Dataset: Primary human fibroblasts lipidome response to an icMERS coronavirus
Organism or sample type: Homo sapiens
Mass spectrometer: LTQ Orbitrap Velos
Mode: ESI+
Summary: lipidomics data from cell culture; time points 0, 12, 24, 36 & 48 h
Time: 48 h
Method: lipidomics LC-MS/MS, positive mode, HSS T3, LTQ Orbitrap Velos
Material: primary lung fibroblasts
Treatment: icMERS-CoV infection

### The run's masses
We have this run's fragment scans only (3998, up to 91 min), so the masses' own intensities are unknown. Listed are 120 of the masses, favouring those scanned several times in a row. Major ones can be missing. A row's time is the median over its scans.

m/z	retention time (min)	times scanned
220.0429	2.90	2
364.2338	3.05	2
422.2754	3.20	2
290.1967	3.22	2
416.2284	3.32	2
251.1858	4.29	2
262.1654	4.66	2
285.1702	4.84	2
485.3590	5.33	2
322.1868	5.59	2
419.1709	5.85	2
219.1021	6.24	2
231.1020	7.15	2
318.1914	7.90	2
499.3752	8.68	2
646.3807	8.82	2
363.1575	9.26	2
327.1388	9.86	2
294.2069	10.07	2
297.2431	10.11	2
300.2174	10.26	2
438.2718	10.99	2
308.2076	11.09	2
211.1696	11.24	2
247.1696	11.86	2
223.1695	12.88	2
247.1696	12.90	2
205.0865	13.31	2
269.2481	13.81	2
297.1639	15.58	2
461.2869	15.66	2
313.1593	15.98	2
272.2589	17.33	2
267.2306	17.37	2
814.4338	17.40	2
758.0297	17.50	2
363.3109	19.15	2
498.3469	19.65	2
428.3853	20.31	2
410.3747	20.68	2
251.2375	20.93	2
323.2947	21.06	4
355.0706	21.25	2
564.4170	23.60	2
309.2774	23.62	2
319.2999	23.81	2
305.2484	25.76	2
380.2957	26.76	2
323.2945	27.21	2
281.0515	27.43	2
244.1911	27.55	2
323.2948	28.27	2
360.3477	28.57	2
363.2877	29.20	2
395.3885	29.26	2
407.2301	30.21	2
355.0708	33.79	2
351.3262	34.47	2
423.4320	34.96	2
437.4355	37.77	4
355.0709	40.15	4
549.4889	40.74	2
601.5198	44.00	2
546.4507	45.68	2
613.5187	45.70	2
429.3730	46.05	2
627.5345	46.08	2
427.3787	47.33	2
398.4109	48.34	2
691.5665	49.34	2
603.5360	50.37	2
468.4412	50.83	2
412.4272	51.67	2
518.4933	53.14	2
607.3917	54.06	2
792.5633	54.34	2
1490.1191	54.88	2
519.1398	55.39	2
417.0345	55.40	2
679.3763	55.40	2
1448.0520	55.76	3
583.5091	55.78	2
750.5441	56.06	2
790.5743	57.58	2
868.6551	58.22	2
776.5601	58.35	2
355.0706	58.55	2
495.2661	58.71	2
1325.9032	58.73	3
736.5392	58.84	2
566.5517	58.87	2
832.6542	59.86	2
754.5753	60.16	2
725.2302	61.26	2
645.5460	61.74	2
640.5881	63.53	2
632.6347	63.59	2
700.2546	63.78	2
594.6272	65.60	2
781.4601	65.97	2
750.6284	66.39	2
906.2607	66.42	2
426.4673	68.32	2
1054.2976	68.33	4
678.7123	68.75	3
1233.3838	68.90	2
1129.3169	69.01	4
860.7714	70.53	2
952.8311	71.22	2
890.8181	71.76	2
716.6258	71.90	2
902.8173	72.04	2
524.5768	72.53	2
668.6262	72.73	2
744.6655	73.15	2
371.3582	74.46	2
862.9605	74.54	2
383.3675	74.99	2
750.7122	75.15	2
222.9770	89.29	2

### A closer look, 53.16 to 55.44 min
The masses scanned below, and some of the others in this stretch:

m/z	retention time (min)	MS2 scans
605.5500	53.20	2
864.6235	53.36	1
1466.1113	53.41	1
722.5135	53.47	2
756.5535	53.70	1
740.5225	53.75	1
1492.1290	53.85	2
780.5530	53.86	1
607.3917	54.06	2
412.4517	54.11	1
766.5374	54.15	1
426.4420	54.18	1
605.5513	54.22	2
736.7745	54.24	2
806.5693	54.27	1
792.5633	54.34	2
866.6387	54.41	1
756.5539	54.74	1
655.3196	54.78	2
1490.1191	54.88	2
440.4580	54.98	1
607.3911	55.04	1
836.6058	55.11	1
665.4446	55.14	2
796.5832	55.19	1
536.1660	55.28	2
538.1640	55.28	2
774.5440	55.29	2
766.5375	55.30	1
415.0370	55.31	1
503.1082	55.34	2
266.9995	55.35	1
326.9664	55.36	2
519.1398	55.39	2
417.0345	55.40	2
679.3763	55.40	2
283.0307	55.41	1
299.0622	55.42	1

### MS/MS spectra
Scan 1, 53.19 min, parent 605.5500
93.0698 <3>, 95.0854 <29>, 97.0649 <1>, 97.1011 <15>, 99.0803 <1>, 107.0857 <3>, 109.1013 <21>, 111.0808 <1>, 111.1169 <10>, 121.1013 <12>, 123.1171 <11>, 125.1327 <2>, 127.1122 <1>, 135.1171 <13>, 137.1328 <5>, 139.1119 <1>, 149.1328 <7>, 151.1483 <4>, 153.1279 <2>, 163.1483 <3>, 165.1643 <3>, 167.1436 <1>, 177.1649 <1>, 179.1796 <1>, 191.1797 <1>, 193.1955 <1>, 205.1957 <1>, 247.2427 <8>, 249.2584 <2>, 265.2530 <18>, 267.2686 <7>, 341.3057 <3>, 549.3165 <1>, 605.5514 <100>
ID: C39H73O4+; most likely C39H74O5 as [M+H-H2O]+. No structure assigned. Confidence 0.95. Class: Glycerolipids.
Peak formulas, by exact mass: 93.0698 C7H9+; 95.0854 C7H11+; 97.1011 C7H13+; 107.0857 C8H11+; 109.1013 C8H13+; 111.1169 C8H15+; 121.1013 C9H13+; 123.1171 C9H15+; 125.1327 C9H17+; 135.1171 C10H15+; 137.1328 C10H17+; 149.1328 C11H17+; 151.1483 C11H19+; 153.1279 C10H17O+; 163.1483 C12H19+; 165.1643 C12H21+; 179.1796 C13H23+; 247.2427 C18H31+; 249.2584 C18H33+; 265.2530 C18H33O+; 267.2686 C18H35O+; 341.3057 C21H41O3+; 605.5514 C39H73O4+ precursor

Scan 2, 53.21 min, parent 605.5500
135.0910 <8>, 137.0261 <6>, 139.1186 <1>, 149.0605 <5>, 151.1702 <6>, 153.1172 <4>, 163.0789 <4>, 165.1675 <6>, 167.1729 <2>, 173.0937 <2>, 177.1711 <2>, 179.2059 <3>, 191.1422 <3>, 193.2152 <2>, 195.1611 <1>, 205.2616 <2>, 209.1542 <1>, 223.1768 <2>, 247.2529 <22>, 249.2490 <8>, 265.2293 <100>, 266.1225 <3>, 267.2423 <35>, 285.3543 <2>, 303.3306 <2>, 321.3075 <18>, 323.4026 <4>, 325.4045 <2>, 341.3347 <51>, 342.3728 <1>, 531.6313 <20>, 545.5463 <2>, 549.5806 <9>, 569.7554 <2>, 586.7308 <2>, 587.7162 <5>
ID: Best ion formula, uncertain: C39H73O4+. A better scan would help confirm this. Much of the strong signal is not assigned to this ion.

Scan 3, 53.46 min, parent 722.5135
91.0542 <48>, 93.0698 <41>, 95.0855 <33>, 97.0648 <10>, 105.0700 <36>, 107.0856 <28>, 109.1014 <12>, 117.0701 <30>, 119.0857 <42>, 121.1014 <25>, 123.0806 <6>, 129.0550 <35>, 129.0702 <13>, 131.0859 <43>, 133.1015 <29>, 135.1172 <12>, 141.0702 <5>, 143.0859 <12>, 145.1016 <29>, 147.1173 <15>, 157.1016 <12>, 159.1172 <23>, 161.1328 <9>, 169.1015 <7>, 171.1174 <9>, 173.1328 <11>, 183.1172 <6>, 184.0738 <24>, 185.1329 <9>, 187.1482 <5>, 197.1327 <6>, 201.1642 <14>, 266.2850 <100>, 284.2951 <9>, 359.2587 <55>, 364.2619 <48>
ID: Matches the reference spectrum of PE O-36:6: C41H72NO7P, ion [M+H]+.
Peak formulas, by exact mass: 91.0542 C7H7+; 93.0698 C7H9+; 95.0855 C7H11+; 97.0648 C6H9O+; 105.0700 C8H9+; 107.0856 C8H11+; 109.1014 C8H13+; 117.0701 C9H9+; 119.0857 C9H11+; 121.1014 C9H13+; 123.0806 C8H11O+; 129.0550 C6H9O3+; 129.0702 C10H9+; 131.0859 C10H11+; 133.1015 C10H13+; 135.1172 C10H15+; 143.0859 C11H11+; 145.1016 C11H13+; 147.1173 C11H15+; 157.1016 C12H13+; 159.1172 C12H15+; 161.1328 C12H17+; 169.1015 C13H13+; 171.1174 C13H15+; 173.1328 C13H17+; 183.1172 C14H15+; 184.0738 C5H15NO4P+; 185.1329 C14H17+; 187.1482 C14H19+; 197.1327 C15H17+; 201.1642 C15H21+; 266.2850 C18H36N+; 284.2951 C18H38NO+; 359.2587 C23H35O3+; 364.2619 C18H39NO4P+

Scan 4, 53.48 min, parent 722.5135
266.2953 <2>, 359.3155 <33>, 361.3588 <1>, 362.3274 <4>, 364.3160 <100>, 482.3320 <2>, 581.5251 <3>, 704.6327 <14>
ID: Composition C41H73NO7P+; not identified further. A better scan would help confirm this.

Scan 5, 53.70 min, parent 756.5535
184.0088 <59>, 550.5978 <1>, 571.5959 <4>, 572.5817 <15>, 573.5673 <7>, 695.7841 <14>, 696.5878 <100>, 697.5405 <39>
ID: Best ion formula, uncertain: C42H79NO8P+. A better scan would help confirm this. Much of the strong signal is not assigned to this ion.

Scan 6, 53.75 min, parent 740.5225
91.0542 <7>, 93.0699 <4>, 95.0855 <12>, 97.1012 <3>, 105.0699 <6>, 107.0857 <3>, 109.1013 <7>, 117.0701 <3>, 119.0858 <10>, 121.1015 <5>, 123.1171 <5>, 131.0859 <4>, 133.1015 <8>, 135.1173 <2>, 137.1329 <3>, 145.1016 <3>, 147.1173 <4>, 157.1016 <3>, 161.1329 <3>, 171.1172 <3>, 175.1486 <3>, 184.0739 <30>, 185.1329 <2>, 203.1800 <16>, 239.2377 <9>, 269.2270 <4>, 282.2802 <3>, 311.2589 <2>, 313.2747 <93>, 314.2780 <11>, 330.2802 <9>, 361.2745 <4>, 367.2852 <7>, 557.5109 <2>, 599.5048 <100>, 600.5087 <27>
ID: Composition C41H75NO8P+; not identified further. Confidence 1.00. Class: Glycerophospholipids.
Peak formulas, by exact mass: 91.0542 C7H7+; 93.0699 C7H9+; 95.0855 C7H11+; 105.0699 C8H9+; 109.1013 C8H13+; 119.0858 C9H11+; 121.1015 C9H13+; 123.1171 C9H15+; 131.0859 C10H11+; 133.1015 C10H13+; 147.1173 C11H15+; 184.0739 C5H15NO4P+; 203.1800 C15H23+; 239.2377 C16H31O+; 313.2747 C19H37O3+; 330.2802 C22H36NO+; 361.2745 C23H37O3+; 367.2852 C22H39O4+; 599.5048 C39H67O4+

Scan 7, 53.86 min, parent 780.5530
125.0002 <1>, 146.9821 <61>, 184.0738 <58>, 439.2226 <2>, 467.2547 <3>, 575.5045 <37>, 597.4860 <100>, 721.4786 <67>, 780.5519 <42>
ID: C42H80NNaO8P+; most likely C42H80NO8P as [M+Na]+. No structure assigned. Confidence 0.96. Class: Glycerophospholipids.
Peak formulas, by exact mass: 146.9821 C2H5NaO4P+; 575.5045 C37H67O4+; 721.4786 C39H71NaO8P+ (C3H9N lost); 780.5519 C42H80NNaO8P+ precursor

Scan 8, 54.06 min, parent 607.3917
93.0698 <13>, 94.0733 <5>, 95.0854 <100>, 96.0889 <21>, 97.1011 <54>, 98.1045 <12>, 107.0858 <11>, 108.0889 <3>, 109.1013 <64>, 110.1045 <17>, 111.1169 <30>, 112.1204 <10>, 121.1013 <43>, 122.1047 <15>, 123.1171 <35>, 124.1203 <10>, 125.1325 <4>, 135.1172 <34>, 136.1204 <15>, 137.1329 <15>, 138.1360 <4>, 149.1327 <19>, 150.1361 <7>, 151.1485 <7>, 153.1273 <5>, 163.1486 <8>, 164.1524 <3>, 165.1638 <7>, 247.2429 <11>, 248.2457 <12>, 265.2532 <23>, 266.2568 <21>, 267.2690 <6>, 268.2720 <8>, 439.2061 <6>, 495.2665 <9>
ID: C38H56O4P+; most likely C38H55O4P as [M+H]+. No structure assigned. A better scan would help confirm this. Confidence 0.80.
Peak formulas, by exact mass: 93.0698 C7H9+; 95.0854 C7H11+; 97.1011 C7H13+; 107.0858 C8H11+; 109.1013 C8H13+; 111.1169 C8H15+; 121.1013 C9H13+; 123.1171 C9H15+; 135.1172 C10H15+; 137.1329 C10H17+; 149.1327 C11H17+; 151.1485 C11H19+; 153.1273 C10H17O+; 163.1486 C12H19+; 165.1638 C12H21+; 247.2429 C18H31+; 265.2532 C18H33O+; 267.2690 C18H35O+; 495.2665 C30H40O4P+
Possible structures for C38H55O4P [M+H]+ (probability): CC(C)(C)c1ccc(OP(=O)(Oc2ccc(C(C)(C)C)cc2C(C)(C)C)Oc2ccc(C(C)(C)C)cc2C(C)(C)C)cc1 (in silico) (13%); (2-tert-butylphenyl) bis(2,4-ditert-butylphenyl) phosphate, CC(C)(C)c1ccc(OP(=O)(Oc2ccccc2C(C)(C)C)Oc2ccc(C(C)(C)C)cc2C(C)(C)C)c(C(C)(C)C)c1 (3%); not listed (84%)

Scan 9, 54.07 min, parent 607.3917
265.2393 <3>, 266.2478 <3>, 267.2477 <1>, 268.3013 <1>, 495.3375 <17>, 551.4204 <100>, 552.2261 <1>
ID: Best ion formula, uncertain: C38H56O4P+. A better scan would help confirm this. Much of the strong signal is not assigned to this ion.

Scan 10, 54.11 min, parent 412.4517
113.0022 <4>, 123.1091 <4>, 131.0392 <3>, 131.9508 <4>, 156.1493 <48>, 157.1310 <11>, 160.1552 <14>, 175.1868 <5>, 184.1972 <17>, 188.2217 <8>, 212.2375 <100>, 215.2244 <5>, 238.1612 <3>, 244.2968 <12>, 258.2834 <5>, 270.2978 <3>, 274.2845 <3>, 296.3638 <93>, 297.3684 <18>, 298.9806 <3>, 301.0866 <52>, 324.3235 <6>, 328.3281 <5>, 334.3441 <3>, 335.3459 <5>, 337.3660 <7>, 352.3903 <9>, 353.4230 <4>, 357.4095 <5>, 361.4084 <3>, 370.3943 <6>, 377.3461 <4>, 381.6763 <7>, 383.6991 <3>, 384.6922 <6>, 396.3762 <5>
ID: Best ion formula, uncertain: C27H58NO+. Much of the strong signal is not assigned to this ion.

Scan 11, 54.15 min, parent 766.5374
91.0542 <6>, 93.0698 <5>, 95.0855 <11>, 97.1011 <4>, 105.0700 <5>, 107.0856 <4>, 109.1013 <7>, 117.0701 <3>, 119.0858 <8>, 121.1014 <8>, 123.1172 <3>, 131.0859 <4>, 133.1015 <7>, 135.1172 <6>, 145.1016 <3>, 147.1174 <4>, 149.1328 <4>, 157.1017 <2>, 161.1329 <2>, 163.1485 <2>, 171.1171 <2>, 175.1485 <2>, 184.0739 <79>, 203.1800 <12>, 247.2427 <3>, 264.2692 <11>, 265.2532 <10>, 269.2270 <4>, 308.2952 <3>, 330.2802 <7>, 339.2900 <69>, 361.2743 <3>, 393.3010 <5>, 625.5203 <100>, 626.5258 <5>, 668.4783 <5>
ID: Composition C43H77NO8P+; not identified further. Confidence 1.00. Class: Glycerophospholipids.
Peak formulas, by exact mass: 91.0542 C7H7+; 93.0698 C7H9+; 95.0855 C7H11+; 105.0700 C8H9+; 109.1013 C8H13+; 119.0858 C9H11+; 121.1014 C9H13+; 131.0859 C10H11+; 133.1015 C10H13+; 135.1172 C10H15+; 184.0739 C5H15NO4P+; 203.1800 C15H23+; 264.2692 C18H34N+; 265.2532 C18H33O+; 330.2802 C22H36NO+; 339.2900 C21H39O3+; 393.3010 C24H41O4+; 625.5203 C41H69O4+

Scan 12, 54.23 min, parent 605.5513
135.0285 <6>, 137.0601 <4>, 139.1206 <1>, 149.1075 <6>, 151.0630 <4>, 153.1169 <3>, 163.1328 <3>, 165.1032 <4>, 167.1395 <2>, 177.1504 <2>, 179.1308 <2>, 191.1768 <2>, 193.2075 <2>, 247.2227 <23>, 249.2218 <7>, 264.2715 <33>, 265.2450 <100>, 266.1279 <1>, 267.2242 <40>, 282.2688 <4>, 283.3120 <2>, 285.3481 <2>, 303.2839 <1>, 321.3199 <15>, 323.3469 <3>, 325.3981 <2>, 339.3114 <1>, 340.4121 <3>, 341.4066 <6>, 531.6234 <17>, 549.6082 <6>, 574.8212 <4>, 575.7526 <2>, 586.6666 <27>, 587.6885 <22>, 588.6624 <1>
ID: Best ion formula, uncertain: C39H73O4+. Much of the strong signal is not assigned to this ion.

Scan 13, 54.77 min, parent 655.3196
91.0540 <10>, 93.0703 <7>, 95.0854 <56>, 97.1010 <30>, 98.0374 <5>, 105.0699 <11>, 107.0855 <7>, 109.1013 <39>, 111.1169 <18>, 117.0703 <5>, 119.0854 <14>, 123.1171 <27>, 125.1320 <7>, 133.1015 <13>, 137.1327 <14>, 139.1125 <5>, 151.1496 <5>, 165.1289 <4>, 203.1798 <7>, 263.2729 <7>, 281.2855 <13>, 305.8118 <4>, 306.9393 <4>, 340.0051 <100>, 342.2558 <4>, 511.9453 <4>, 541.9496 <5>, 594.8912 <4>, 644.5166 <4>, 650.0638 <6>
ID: Fragments with one fitting formula: 137.1327 C10H17+, 133.1015 C10H13+, 125.1320 C9H17+, 123.1171 C9H15+, 119.0854 C9H11+, 111.1169 C8H15+, 109.1013 C8H13+, 107.0855 C8H11+, 105.0699 C8H9+, 97.1010 C7H13+, 95.0854 C7H11+, 93.0703 C7H9+, 91.0540 C7H7+.

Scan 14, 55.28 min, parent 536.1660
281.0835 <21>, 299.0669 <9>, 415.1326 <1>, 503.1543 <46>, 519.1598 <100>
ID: Reads as siloxane background ion. A better scan would help confirm this. Confidence 0.93.

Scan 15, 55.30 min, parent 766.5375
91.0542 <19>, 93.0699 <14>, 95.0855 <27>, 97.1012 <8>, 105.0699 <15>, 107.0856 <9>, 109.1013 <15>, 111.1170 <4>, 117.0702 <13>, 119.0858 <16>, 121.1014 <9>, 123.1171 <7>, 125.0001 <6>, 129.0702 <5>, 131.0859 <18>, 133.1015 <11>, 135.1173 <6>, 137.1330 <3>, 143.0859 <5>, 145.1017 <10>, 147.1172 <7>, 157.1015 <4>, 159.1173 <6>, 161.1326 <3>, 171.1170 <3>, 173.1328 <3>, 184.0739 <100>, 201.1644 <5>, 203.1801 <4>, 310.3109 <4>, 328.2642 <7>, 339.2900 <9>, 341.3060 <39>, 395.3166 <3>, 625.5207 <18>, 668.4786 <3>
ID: Composition C43H77NO8P+; not identified further. Confidence 1.00. Class: Glycerophospholipids.
Peak formulas, by exact mass: 91.0542 C7H7+; 93.0699 C7H9+; 95.0855 C7H11+; 97.1012 C7H13+; 105.0699 C8H9+; 107.0856 C8H11+; 109.1013 C8H13+; 117.0702 C9H9+; 119.0858 C9H11+; 121.1014 C9H13+; 123.1171 C9H15+; 125.0001 C2H6O4P+; 129.0702 C10H9+; 131.0859 C10H11+; 133.1015 C10H13+; 135.1173 C10H15+; 143.0859 C11H11+; 145.1017 C11H13+; 147.1172 C11H15+; 159.1173 C12H15+; 184.0739 C5H15NO4P+; 201.1644 C15H21+; 310.3109 C20H40NO+; 328.2642 C22H34NO+; 339.2900 C21H39O3+; 341.3060 C21H41O3+; 625.5207 C41H69O4+

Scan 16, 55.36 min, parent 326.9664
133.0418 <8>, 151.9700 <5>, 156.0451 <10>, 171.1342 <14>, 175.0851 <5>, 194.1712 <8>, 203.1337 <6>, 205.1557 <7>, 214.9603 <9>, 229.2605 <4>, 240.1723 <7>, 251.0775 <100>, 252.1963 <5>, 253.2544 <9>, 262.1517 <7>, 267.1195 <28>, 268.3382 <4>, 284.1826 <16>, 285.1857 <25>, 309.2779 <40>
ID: Reads as inorganic or metal-containing ion. A better scan would help confirm this. Confidence 0.78.

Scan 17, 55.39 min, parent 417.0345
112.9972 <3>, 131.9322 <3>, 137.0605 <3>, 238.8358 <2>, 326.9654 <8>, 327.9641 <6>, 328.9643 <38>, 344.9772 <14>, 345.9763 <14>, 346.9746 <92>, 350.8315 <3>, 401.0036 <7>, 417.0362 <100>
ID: Reads as inorganic or metal-containing ion. Confidence 0.80.

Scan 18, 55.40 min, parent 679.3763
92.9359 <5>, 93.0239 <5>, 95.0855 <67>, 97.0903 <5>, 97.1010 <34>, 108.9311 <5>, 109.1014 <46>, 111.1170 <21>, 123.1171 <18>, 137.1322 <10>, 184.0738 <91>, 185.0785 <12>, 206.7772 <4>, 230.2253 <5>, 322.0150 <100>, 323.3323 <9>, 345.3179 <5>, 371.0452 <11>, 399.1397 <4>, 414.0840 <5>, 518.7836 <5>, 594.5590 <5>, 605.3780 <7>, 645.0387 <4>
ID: Fragments with one fitting formula: 137.1322 C10H17+, 123.1171 C9H15+, 111.1170 C8H15+, 109.1014 C8H13+, 97.1010 C7H13+, 95.0855 C7H11+.

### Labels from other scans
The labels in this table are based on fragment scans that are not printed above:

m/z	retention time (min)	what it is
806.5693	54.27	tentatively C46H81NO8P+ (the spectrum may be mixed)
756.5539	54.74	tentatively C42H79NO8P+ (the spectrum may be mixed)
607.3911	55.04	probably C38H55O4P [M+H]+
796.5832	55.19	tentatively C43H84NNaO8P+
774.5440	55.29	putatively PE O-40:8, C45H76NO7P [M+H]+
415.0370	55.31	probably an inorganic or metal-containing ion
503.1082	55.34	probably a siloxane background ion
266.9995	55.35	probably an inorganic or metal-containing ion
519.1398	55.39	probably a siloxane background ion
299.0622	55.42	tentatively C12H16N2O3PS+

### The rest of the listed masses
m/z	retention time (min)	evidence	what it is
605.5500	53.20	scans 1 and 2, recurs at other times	probably C39H74O5 [M+H-H2O]+ (perhaps background, or a peak's tail)
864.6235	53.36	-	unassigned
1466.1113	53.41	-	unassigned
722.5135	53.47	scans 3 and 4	putatively PE O-36:6, C41H72NO7P [M+H]+
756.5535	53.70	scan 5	tentatively C42H79NO8P+ (the spectrum may be mixed)
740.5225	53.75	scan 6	C41H75NO8P+
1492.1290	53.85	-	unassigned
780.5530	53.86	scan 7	probably C42H80NO8P [M+Na]+
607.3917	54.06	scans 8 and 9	probably C38H55O4P [M+H]+
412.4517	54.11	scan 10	tentatively C27H58NO+ (the spectrum may be mixed)
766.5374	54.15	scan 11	C43H77NO8P+
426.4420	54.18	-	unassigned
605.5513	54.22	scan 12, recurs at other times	tentatively C39H73O4+ (the spectrum may be mixed) (perhaps background, or a peak's tail)
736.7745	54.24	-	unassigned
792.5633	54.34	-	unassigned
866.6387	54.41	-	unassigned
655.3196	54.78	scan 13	unassigned
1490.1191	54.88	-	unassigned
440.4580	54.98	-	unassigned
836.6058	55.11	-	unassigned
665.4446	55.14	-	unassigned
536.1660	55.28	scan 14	probably a siloxane background ion
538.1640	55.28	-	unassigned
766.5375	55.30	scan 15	C43H77NO8P+
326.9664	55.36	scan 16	probably an inorganic or metal-containing ion
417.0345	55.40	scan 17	probably an inorganic or metal-containing ion
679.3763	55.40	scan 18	unassigned
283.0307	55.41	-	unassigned